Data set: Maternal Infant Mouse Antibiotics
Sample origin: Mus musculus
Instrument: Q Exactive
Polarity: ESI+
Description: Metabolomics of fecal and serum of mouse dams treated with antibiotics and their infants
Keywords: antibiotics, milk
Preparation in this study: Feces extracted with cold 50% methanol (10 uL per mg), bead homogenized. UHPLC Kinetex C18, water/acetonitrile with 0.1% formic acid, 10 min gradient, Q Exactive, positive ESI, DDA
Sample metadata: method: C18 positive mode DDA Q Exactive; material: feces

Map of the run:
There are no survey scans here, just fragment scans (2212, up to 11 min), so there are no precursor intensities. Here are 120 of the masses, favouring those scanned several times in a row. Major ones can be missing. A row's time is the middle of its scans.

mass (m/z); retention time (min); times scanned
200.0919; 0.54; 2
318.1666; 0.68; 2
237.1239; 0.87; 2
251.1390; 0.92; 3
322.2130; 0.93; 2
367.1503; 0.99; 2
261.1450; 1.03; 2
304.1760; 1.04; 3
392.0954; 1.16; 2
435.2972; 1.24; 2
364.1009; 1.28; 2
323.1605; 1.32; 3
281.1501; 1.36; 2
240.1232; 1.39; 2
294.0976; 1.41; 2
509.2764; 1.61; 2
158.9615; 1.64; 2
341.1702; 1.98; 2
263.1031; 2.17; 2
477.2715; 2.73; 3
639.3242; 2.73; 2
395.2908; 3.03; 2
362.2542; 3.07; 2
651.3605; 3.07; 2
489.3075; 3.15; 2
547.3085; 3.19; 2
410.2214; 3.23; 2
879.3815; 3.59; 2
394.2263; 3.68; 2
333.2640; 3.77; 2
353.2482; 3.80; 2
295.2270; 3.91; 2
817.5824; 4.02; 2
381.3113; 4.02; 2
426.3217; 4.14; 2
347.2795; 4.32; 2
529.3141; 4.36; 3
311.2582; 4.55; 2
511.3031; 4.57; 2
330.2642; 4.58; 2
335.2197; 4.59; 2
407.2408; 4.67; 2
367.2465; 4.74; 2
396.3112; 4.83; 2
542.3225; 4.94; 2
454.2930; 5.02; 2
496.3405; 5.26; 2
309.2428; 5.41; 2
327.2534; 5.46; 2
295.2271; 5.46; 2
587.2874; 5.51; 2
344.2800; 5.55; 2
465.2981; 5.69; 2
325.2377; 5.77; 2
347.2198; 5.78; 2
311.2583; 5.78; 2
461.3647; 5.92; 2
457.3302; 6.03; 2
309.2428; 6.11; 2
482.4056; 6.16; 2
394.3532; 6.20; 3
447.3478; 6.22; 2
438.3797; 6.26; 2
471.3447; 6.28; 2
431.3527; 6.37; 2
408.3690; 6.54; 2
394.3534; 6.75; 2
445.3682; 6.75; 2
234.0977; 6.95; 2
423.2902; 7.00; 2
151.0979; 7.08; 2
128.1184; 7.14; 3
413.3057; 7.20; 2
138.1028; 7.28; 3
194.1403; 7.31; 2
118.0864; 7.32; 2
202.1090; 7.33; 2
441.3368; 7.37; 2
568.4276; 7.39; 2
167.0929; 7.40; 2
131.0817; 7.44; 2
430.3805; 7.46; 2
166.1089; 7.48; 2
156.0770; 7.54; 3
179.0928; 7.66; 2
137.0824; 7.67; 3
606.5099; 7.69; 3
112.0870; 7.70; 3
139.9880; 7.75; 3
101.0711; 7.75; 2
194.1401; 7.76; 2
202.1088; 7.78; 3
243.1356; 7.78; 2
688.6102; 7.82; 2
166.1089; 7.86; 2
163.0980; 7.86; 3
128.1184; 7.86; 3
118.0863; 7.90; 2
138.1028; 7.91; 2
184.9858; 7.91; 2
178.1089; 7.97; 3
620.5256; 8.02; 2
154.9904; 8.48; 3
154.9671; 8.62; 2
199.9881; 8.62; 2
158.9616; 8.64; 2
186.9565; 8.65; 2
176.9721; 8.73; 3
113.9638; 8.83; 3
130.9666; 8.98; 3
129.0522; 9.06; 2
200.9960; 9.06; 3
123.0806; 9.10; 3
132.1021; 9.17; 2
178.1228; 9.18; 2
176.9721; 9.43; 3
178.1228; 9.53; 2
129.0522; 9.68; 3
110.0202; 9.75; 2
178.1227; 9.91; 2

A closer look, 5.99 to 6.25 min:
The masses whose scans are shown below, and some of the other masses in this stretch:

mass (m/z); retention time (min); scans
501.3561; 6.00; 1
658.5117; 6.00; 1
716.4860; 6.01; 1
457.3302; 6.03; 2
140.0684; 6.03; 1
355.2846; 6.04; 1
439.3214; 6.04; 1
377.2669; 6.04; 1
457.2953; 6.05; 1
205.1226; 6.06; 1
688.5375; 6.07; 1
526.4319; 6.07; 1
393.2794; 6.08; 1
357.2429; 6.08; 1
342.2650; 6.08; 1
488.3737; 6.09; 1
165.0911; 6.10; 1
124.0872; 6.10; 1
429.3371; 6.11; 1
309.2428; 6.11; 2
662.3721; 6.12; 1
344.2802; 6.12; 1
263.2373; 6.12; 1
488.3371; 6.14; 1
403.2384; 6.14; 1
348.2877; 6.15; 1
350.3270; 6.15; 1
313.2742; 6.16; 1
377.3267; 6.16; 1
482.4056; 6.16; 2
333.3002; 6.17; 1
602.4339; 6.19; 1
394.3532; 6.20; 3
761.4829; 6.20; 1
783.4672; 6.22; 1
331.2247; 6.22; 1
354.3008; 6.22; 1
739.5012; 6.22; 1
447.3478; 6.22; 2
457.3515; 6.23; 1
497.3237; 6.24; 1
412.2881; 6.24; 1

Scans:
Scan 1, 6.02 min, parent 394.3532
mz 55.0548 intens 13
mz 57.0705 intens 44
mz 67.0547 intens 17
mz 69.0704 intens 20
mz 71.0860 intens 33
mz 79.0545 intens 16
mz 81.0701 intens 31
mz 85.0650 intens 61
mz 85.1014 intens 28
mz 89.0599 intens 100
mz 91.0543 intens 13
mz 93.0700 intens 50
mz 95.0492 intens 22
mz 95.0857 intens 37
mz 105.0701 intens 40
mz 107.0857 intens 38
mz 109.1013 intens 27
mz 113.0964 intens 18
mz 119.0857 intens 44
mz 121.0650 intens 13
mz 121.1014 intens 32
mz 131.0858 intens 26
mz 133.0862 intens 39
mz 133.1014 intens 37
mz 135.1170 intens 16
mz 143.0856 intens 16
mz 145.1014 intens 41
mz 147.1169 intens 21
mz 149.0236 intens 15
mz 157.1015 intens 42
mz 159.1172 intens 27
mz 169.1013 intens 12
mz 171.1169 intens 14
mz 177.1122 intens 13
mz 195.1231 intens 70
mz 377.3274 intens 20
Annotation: C21H48NO5+; most likely C21H44O5 as [M+NH4]+. No structure assigned. A better scan would help confirm this. Confidence 0.91.
Structure candidates for C21H44O5 [M+NH4]+, most likely first: 2-[2-[2-(2-tridecoxyethoxy)ethoxy]ethoxy]ethanol, CCCCCCCCCCCCCOCCOCCOCCOCCO 12%; 2-[2-[2-(2-tridecan-7-yloxyethoxy)ethoxy]ethoxy]ethanol, CCCCCCC(CCCCCC)OCCOCCOCCOCCO 6%; CCCCCCCCCCCC(C)OCCOCCOCCOCCO (in silico) 4%; none of these 78%
Peaks: m/z 55.0548 C4H7+; m/z 57.0705 C4H9+; m/z 67.0547 C5H7+; m/z 69.0704 C5H9+; m/z 71.0860 C5H11+; m/z 79.0545 C6H7+; m/z 81.0701 C6H9+; m/z 85.0650 C5H9O+; m/z 85.1014 C6H13+; m/z 91.0543 C7H7+; m/z 93.0700 C7H9+; m/z 95.0492 C6H7O+; m/z 95.0857 C7H11+; m/z 105.0701 C8H9+; m/z 107.0857 C8H11+; m/z 109.1013 C8H13+; m/z 113.0964 C7H13O+; m/z 119.0857 C9H11+; m/z 121.0650 C8H9O+; m/z 131.0858 C10H11+; m/z 133.1014 C10H13+; m/z 135.1170 C10H15+; m/z 145.1014 C11H13+; m/z 147.1169 C11H15+; m/z 159.1172 C12H15+; m/z 195.1231 C8H19O5+; m/z 377.3274 C21H45O5+ loss of NH3

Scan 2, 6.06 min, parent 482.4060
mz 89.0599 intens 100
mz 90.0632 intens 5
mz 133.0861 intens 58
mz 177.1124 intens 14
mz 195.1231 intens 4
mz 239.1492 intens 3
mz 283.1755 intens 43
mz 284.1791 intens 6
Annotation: C25H56NO7+; most likely C25H52O7 as [M+NH4]+. No structure assigned. Confidence 0.88. Likely class: Organooxygen compounds.
Structure candidates for C25H52O7 [M+NH4]+, most likely first: CCCCCCCCCCCCCOCCOCCOCCOCCOCCOCCO 27%; CCCCCCCCCCCC(C)OCCOCCOCCOCCOCCOCCO (in silico) 8%; none of these 65%
Peaks: m/z 283.1755 C12H27O7+

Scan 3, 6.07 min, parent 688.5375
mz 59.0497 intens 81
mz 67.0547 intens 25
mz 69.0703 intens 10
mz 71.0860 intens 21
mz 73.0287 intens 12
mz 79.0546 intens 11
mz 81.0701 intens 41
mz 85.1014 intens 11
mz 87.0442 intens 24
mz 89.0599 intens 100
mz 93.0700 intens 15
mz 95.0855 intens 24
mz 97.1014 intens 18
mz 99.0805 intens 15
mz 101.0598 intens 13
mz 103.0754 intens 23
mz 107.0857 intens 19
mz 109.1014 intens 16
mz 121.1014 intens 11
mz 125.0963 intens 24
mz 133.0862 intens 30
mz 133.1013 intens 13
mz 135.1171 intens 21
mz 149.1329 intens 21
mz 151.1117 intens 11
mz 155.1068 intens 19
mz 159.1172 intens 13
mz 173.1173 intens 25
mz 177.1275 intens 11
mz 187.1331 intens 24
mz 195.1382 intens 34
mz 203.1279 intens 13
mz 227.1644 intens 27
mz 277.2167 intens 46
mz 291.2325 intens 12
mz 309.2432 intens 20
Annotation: Tentative composition C38H74NO9+. The call may need more than this one scan. Confidence 0.58.
Peaks: m/z 59.0497 C3H7O+; m/z 67.0547 C5H7+; m/z 69.0703 C5H9+; m/z 71.0860 C5H11+; m/z 73.0287 C3H5O2+; m/z 79.0546 C6H7+; m/z 81.0701 C6H9+; m/z 85.1014 C6H13+; m/z 87.0442 C4H7O2+; m/z 93.0700 C7H9+; m/z 95.0855 C7H11+; m/z 97.1014 C7H13+; m/z 99.0805 C6H11O+; m/z 101.0598 C5H9O2+; m/z 103.0754 C5H11O2+; m/z 107.0857 C8H11+; m/z 109.1014 C8H13+; m/z 125.0963 C8H13O+; m/z 133.1013 C10H13+; m/z 135.1171 C10H15+; m/z 149.1329 C11H17+; m/z 151.1117 C10H15O+; m/z 155.1068 C9H15O2+; m/z 159.1172 C12H15+; m/z 173.1173 C9H17O3+; m/z 177.1275 C12H17O+; m/z 187.1331 C10H19O3+; m/z 195.1382 C12H19O2+; m/z 203.1279 C10H19O4+; m/z 227.1644 C13H23O3+; m/z 277.2167 C18H29O2+; m/z 291.2325 C19H31O2+; m/z 309.2432 C19H33O3+

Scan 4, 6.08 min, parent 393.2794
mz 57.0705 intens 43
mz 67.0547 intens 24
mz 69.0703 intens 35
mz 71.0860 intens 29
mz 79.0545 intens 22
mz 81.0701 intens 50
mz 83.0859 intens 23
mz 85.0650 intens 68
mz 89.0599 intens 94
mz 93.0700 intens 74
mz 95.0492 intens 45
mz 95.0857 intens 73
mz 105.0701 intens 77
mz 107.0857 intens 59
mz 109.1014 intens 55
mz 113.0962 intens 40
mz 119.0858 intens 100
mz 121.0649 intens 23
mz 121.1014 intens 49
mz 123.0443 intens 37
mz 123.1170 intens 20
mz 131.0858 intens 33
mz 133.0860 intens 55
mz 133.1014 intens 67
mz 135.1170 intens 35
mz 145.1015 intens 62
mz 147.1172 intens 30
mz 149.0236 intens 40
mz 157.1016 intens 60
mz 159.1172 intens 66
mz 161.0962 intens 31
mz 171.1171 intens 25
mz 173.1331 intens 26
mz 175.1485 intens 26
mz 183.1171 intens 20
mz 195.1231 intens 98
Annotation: Tentative composition C27H37O2+. A better scan would help confirm this. Confidence 0.89.
Structure candidates for C27H36O2 [M+H]+, most likely first: 3-hydroxy-10'-apo-alpha-carotenal, CC(C=CC=O)=CC=CC=C(C)C=CC=C(C)C=CC1C(C)=CC(O)CC1(C)C 30%; none of these 70%
Peaks: m/z 57.0705 C4H9+; m/z 67.0547 C5H7+; m/z 69.0703 C5H9+; m/z 71.0860 C5H11+; m/z 79.0545 C6H7+; m/z 81.0701 C6H9+; m/z 83.0859 C6H11+; m/z 85.0650 C5H9O+; m/z 93.0700 C7H9+; m/z 95.0492 C6H7O+; m/z 95.0857 C7H11+; m/z 105.0701 C8H9+; m/z 107.0857 C8H11+; m/z 109.1014 C8H13+; m/z 113.0962 C7H13O+; m/z 119.0858 C9H11+; m/z 121.0649 C8H9O+; m/z 123.0443 C7H7O2+; m/z 123.1170 C9H15+; m/z 131.0858 C10H11+; m/z 133.1014 C10H13+; m/z 135.1170 C10H15+; m/z 145.1015 C11H13+; m/z 147.1172 C11H15+; m/z 157.1016 C12H13+; m/z 159.1172 C12H15+; m/z 161.0962 C11H13O+; m/z 171.1171 C13H15+; m/z 173.1331 C13H17+; m/z 175.1485 C13H19+; m/z 183.1171 C14H15+

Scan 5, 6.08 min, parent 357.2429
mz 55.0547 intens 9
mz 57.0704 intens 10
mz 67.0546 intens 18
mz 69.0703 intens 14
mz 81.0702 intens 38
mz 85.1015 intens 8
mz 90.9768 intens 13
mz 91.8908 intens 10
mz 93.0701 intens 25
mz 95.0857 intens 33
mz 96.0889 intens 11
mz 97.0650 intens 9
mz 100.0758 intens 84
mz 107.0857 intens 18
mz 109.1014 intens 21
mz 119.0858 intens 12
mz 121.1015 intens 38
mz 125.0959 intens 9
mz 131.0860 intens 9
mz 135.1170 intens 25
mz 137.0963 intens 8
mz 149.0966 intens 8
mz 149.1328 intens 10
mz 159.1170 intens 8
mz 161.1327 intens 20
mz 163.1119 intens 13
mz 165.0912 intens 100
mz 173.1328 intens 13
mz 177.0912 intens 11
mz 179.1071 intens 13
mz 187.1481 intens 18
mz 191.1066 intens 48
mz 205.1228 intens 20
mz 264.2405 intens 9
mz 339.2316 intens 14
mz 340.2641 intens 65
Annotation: Tentative composition C23H33O3+. Confidence 0.88.
Peaks: m/z 55.0547 C4H7+; m/z 57.0704 C4H9+; m/z 67.0546 C5H7+; m/z 69.0703 C5H9+; m/z 81.0702 C6H9+; m/z 85.1015 C6H13+; m/z 93.0701 C7H9+; m/z 95.0857 C7H11+; m/z 97.0650 C6H9O+; m/z 107.0857 C8H11+; m/z 109.1014 C8H13+; m/z 119.0858 C9H11+; m/z 125.0959 C8H13O+; m/z 131.0860 C10H11+; m/z 135.1170 C10H15+; m/z 137.0963 C9H13O+; m/z 149.0966 C10H13O+; m/z 149.1328 C11H17+; m/z 159.1170 C12H15+; m/z 161.1327 C12H17+; m/z 163.1119 C11H15O+; m/z 165.0912 C10H13O2+; m/z 173.1328 C13H17+; m/z 177.0912 C11H13O2+; m/z 179.1071 C11H15O2+; m/z 187.1481 C14H19+; m/z 191.1066 C12H15O2+; m/z 205.1228 C13H17O2+; m/z 339.2316 C23H31O2+ loss of H2O

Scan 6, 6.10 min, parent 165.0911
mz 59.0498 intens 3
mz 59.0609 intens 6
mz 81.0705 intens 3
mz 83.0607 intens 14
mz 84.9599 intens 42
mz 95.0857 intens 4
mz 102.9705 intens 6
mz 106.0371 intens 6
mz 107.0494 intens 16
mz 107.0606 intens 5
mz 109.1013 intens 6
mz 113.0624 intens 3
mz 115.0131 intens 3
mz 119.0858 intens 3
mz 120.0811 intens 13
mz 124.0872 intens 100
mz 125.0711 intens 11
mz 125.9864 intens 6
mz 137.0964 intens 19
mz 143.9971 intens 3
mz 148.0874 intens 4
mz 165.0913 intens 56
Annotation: Losses from the precursor: CO to 137.0964. Low-mass fragments fit 137.0964 C9H13O+, 125.0711 C6H9N2O+, 124.0872 C6H10N3+, 120.0811 C8H10N+, 109.1013 C8H13+, 107.0606 C6H7N2+, 107.0494 C7H7O+, 59.0609 C2H7N2+.

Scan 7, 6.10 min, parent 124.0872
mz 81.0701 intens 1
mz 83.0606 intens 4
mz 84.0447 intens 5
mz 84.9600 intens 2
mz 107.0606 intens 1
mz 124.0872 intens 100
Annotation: Tentative composition C6H10N3+.

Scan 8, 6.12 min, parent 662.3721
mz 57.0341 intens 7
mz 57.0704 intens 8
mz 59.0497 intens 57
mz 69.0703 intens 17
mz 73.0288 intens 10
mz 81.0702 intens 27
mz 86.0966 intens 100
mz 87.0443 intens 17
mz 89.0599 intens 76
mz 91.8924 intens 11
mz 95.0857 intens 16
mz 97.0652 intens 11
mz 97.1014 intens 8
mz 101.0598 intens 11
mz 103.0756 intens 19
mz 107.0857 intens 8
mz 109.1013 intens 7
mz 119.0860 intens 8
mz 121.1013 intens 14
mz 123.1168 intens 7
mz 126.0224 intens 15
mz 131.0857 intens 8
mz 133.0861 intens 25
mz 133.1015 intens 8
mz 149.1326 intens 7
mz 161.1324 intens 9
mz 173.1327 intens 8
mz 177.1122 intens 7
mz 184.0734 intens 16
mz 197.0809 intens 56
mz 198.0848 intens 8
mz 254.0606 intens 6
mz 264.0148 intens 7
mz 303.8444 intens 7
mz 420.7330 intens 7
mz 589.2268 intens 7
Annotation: Tentative composition C36H56NO8S+. A better scan would help confirm this. Confidence 0.69.
Peaks: m/z 57.0341 C3H5O+; m/z 57.0704 C4H9+; m/z 59.0497 C3H7O+; m/z 69.0703 C5H9+; m/z 73.0288 C3H5O2+; m/z 81.0702 C6H9+; m/z 86.0966 C5H12N+; m/z 87.0443 C4H7O2+; m/z 95.0857 C7H11+; m/z 97.0652 C6H9O+; m/z 97.1014 C7H13+; m/z 101.0598 C5H9O2+; m/z 103.0756 C5H11O2+; m/z 107.0857 C8H11+; m/z 109.1013 C8H13+; m/z 119.0860 C9H11+; m/z 123.1168 C9H15+; m/z 126.0224 C2H8NO3S+; m/z 131.0857 C10H11+; m/z 133.1015 C10H13+; m/z 149.1326 C11H17+; m/z 161.1324 C12H17+; m/z 173.1327 C13H17+; m/z 197.0809 C10H13O4+; m/z 264.0148 C11H6NO7+

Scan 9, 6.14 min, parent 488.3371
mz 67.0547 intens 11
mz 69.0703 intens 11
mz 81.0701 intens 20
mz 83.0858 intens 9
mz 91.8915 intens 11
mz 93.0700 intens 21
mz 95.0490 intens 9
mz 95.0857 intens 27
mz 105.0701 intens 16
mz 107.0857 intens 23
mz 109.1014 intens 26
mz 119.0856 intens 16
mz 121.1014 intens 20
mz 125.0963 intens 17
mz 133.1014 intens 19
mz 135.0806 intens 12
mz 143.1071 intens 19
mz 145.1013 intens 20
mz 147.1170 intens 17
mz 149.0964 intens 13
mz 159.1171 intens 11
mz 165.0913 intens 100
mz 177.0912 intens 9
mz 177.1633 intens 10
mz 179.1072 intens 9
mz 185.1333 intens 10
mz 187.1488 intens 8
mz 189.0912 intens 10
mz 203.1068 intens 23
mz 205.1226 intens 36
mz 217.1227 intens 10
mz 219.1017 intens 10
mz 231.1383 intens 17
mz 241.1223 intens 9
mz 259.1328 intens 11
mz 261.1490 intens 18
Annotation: Tentative formulas, best first: C29H46NO5+ 0.89. Assuming C29H46NO5+: peaks explained: 261.1490 C16H21O3+, 259.1328 C16H19O3+, 241.1223 C16H17O2+, 231.1383 C15H19O2+, 219.1017 C13H15O3+, 217.1227 C14H17O2+, 205.1226 C13H17O2+, 203.1068 C13H15O2+, 189.0912 C12H13O2+, 187.1488 C14H19+, 185.1333 C14H17+, 179.1072 C11H15O2+, 177.1633 C13H21+, 177.0912 C11H13O2+, 165.0913 C10H13O2+, 159.1171 C12H15+, 149.0964 C10H13O+, 147.1170 C11H15+, 145.1013 C11H13+, 143.1071 C8H15O2+, 135.0806 C9H11O+, 133.1014 C10H13+, 125.0963 C8H13O+, 119.0856 C9H11+, 109.1014 C8H13+, 107.0857 C8H11+, 105.0701 C8H9+, 95.0857 C7H11+, 95.0490 C6H7O+, 93.0700 C7H9+, 83.0858 C6H11+, 81.0701 C6H9+, 69.0703 C5H9+, 67.0547 C5H7+.

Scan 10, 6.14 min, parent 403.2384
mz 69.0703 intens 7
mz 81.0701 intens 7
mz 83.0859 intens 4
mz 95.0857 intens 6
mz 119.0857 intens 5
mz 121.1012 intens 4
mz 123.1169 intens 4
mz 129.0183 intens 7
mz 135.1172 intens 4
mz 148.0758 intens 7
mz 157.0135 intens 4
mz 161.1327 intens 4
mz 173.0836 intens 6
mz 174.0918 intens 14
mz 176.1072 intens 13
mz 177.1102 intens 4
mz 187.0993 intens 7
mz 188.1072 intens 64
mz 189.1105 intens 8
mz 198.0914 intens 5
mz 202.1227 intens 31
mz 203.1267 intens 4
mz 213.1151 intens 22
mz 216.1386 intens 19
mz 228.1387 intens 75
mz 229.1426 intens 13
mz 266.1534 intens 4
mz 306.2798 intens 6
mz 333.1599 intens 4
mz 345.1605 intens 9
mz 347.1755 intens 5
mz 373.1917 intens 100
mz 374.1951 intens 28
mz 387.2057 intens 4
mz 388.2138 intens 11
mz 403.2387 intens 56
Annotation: Tentative formulas, best first: C26H31N2O2+ 0.80. If right, neutral C26H30N2O2, [M+H]+. Assuming C26H31N2O2+: fragment formulas: 373.1917 C24H25N2O2+, 347.1755 C22H23N2O2+, 345.1605 C22H21N2O2+, 333.1599 C21H21N2O2+, 266.1534 C18H20NO+, 228.1387 C15H18NO+, 216.1386 C14H18NO+, 202.1227 C13H16NO+, 198.0914 C13H12NO+, 188.1072 C12H14NO+, 176.1072 C11H14NO+, 174.0918 C11H12NO+, 161.1327 C12H17+, 148.0758 C9H10NO+, 135.1172 C10H15+, 119.0857 C9H11+, 95.0857 C7H11+, 83.0859 C6H11+, 81.0701 C6H9+, 69.0703 C5H9+.

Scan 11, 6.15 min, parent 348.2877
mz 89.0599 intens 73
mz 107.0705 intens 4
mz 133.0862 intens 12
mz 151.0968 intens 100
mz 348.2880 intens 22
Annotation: Low-mass fragments fit 151.0968 C6H15O4+, 133.0862 C6H13O3+, 89.0599 C4H9O2+. Commonly read as 89.0599 (polyethylene glycol unit), though other structures fit.

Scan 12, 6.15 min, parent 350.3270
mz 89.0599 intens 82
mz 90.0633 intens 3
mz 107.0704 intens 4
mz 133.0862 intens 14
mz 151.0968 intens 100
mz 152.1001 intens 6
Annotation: [M+NH4]+ of C19H40O4; a weak lead is 2-[2-(2-tridecoxyethoxy)ethoxy]ethanol, CCCCCCCCCCCCCOCCOCCOCCO or something close to it. Confidence 0.50.
Peaks: m/z 107.0704 C4H11O3+; m/z 151.0968 C6H15O4+

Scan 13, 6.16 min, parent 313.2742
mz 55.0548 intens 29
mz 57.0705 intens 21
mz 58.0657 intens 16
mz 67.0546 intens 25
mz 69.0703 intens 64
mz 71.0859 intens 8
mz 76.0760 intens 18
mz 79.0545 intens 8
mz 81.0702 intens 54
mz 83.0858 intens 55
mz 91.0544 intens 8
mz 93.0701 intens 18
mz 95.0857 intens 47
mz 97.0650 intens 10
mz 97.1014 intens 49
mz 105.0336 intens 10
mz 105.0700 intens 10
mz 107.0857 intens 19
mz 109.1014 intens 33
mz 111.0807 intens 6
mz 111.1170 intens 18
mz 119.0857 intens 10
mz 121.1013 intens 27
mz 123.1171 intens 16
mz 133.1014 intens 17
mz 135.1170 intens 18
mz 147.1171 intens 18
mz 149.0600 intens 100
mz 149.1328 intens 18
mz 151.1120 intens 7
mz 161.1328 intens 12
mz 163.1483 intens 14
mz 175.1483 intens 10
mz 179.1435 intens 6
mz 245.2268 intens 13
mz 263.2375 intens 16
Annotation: Composition C19H37O3+; not identified further. Confidence 1.00. Likely class: Fatty Acyls. May be an in-source fragment.
Peaks: m/z 55.0548 C4H7+; m/z 57.0705 C4H9+; m/z 67.0546 C5H7+; m/z 69.0703 C5H9+; m/z 71.0859 C5H11+; m/z 79.0545 C6H7+; m/z 81.0702 C6H9+; m/z 83.0858 C6H11+; m/z 91.0544 C7H7+; m/z 93.0701 C7H9+; m/z 95.0857 C7H11+; m/z 97.0650 C6H9O+; m/z 97.1014 C7H13+; m/z 105.0700 C8H9+; m/z 107.0857 C8H11+; m/z 109.1014 C8H13+; m/z 111.0807 C7H11O+; m/z 111.1170 C8H15+; m/z 119.0857 C9H11+; m/z 123.1171 C9H15+; m/z 133.1014 C10H13+; m/z 135.1170 C10H15+; m/z 147.1171 C11H15+; m/z 149.1328 C11H17+; m/z 151.1120 C10H15O+; m/z 161.1328 C12H17+; m/z 163.1483 C12H19+; m/z 245.2268 C18H29+; m/z 263.2375 C18H31O+

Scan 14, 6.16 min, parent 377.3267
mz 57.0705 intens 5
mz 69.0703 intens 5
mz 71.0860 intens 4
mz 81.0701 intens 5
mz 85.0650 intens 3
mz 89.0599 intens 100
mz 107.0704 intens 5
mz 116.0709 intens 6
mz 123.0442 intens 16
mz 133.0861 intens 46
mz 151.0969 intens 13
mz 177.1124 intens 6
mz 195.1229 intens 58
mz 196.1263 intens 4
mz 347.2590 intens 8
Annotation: Comes out with scan 1, and the two masses fit one molecule, C21H44O5, as [M+NH4]+ there and [M+H]+ here. [M+H]+ of C21H44O5; a weak lead is 2-[2-[2-(2-tridecoxyethoxy)ethoxy]ethoxy]ethanol, CCCCCCCCCCCCCOCCOCCOCCOCCO or something close to it. Confidence 0.59. Likely class: Organooxygen compounds.
Peaks: m/z 57.0705 C4H9+; m/z 69.0703 C5H9+; m/z 81.0701 C6H9+; m/z 107.0704 C4H11O3+; m/z 151.0969 C6H15O4+; m/z 195.1229 C8H19O5+

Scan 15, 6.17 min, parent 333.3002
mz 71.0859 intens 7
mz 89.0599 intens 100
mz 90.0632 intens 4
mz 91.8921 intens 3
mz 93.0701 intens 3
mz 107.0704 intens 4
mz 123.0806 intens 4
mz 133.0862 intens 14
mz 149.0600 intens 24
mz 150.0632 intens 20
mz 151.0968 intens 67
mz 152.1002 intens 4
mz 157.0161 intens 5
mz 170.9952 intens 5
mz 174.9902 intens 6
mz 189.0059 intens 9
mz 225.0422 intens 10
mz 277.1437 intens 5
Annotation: Elutes with scan 12, and together they fit one molecule, C19H40O4, as [M+NH4]+ there and [M+H]+ here. [M+H]+ of C19H40O4; a weak lead is 2-[2-(2-tridecoxyethoxy)ethoxy]ethanol, CCCCCCCCCCCCCOCCOCCOCCO or something close to it. Confidence 0.64.
Peaks: m/z 71.0859 C5H11+; m/z 151.0968 C6H15O4+

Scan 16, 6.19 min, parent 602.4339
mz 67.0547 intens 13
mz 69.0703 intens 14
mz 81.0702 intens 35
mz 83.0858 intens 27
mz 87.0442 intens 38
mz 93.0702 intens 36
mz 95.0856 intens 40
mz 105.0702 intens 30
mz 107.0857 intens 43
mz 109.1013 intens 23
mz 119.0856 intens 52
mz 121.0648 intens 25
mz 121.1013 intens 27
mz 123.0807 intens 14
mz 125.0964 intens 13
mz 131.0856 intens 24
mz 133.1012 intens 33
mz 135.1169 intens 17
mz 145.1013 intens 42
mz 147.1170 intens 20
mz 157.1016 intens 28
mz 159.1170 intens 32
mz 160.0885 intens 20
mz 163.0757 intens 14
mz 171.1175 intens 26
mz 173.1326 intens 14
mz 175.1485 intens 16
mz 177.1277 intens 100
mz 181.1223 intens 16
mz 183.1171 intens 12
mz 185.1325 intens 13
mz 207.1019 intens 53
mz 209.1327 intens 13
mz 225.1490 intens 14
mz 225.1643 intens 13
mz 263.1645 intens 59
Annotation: Low-mass fragments fit 173.1326 C13H17+, 171.1175 C13H15+, 159.1170 C12H15+, 157.1016 C12H13+, 147.1170 C11H15+, 145.1013 C11H13+, 135.1169 C10H15+, 133.1012 C10H13+, 131.0856 C10H11+, 125.0964 C8H13O+, 123.0807 C8H11O+, 121.0648 C8H9O+, 119.0856 C9H11+, 109.1013 C8H13+, 107.0857 C8H11+, 105.0702 C8H9+, 95.0856 C7H11+, 93.0702 C7H9+, 87.0442 C4H7O2+, 83.0858 C6H11+, 81.0702 C6H9+, 69.0703 C5H9+, 67.0547 C5H7+. Tentative formulas, best first: C36H61NO4P+ 0.30.

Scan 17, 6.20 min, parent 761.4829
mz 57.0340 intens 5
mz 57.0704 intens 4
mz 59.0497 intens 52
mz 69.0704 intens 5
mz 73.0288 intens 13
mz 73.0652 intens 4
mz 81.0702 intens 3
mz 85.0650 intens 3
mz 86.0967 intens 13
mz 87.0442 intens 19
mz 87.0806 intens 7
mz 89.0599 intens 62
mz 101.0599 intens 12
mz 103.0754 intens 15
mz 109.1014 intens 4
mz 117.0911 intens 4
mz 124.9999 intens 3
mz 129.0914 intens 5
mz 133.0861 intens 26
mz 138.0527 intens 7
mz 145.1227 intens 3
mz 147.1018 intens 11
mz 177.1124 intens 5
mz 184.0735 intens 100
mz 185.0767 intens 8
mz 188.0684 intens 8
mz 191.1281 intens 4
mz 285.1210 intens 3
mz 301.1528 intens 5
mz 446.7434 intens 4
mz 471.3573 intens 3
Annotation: Low-mass fragments fit 147.1018 C7H15O3+, 133.0861 C6H13O3+, 103.0754 C5H11O2+, 101.0599 C5H9O2+, 89.0599 C4H9O2+, 87.0806 C5H11O+, 87.0442 C4H7O2+, 86.0967 C5H12N+, 73.0288 C3H5O2+, 59.0497 C3H7O+. Commonly read as 133.0861 (polyethylene glycol unit), 89.0599 (polyethylene glycol unit), though other structures fit.

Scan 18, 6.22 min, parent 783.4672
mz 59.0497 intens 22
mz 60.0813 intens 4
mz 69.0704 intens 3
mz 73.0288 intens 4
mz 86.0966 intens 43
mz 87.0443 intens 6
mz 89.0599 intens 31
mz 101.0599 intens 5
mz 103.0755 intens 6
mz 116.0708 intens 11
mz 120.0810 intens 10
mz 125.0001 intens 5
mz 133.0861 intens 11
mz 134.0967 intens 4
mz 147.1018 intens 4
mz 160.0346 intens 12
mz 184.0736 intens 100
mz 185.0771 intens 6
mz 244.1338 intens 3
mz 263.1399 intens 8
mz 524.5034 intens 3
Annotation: Low-mass fragments fit 133.0861 C6H13O3+, 120.0810 C8H10N+, 116.0708 C5H10NO2+, 103.0755 C5H11O2+, 101.0599 C5H9O2+, 89.0599 C4H9O2+, 87.0443 C4H7O2+, 86.0966 C5H12N+, 59.0497 C3H7O+. Commonly read as 89.0599 (polyethylene glycol unit), though other structures fit.

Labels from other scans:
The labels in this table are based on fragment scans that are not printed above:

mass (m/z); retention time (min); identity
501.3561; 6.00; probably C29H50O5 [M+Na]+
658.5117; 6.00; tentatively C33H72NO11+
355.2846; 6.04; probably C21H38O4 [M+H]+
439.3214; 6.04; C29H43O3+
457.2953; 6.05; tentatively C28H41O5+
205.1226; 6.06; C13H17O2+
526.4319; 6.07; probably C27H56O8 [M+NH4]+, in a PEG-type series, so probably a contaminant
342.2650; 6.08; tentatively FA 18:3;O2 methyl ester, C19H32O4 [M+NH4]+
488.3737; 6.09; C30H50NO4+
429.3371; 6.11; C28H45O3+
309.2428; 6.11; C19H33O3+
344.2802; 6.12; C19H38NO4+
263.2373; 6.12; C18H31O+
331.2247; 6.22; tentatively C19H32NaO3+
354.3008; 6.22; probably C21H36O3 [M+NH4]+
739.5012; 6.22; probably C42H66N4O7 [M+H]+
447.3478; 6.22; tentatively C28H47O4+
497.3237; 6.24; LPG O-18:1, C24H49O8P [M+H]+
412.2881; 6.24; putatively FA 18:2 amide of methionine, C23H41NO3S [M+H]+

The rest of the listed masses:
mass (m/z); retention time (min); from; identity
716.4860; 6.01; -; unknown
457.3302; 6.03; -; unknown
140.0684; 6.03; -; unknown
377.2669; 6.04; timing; probably [M+Na]+ of the molecule that gives 355.2846 (C21H38O4)
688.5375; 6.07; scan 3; tentatively C38H74NO9+
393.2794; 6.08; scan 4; tentatively C27H37O2+
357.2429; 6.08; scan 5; tentatively C23H33O3+
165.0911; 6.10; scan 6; unknown
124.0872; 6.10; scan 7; tentatively C6H10N3+
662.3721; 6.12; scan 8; tentatively C36H56NO8S+
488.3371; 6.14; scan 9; unknown
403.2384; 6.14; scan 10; unknown
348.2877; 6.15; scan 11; unknown
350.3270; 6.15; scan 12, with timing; probably [M+NH4]+ of the molecule that gives 333.3002 (tentatively 2-[2-(2-tridecoxyethoxy)ethoxy]ethanol or an isomer), usually a lab contaminant
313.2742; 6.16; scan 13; C19H37O3+
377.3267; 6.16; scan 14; tentatively 2-[2-[2-(2-tridecoxyethoxy)ethoxy]ethoxy]ethanol or an isomer, C21H44O5 [M+H]+, usually a lab contaminant
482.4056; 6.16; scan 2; probably C25H52O7 [M+NH4]+, in a PEG-type series, so probably a contaminant
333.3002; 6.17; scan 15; tentatively 2-[2-(2-tridecoxyethoxy)ethoxy]ethanol or an isomer, C19H40O4 [M+H]+, usually a lab contaminant
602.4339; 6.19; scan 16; unknown
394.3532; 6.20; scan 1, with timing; probably [M+NH4]+ of the molecule that gives 377.3267 (C21H44O5), usually a lab contaminant
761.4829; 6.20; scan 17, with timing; probably [M+Na]+ of the molecule that gives 739.5012 (C42H66N4O7)
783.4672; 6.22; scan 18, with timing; probably [M+2Na-H]+ of the molecule that gives 739.5012 (C42H66N4O7)
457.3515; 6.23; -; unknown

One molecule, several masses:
- At 6.04 min, 2 masses probably come from one molecule, C21H38O4: 355.2846 [M+H]+ and 377.2669 [M+Na]+.
- At 6.16 min, 2 masses probably come from one molecule, tentatively 2-[2-[2-(2-tridecoxyethoxy)ethoxy]ethoxy]ethanol or an isomer (C21H44O5), usually a lab contaminant: 377.3267 [M+H]+ and 394.3532 [M+NH4]+.
- At 6.17 min, 2 masses probably come from one molecule, tentatively 2-[2-(2-tridecoxyethoxy)ethoxy]ethanol or an isomer (C19H40O4), usually a lab contaminant: 333.3002 [M+H]+ and 350.3270 [M+NH4]+.
- At 6.22 min, 3 masses probably come from one molecule, C42H66N4O7: 739.5012 [M+H]+, 761.4829 [M+Na]+ and 783.4672 [M+2Na-H]+.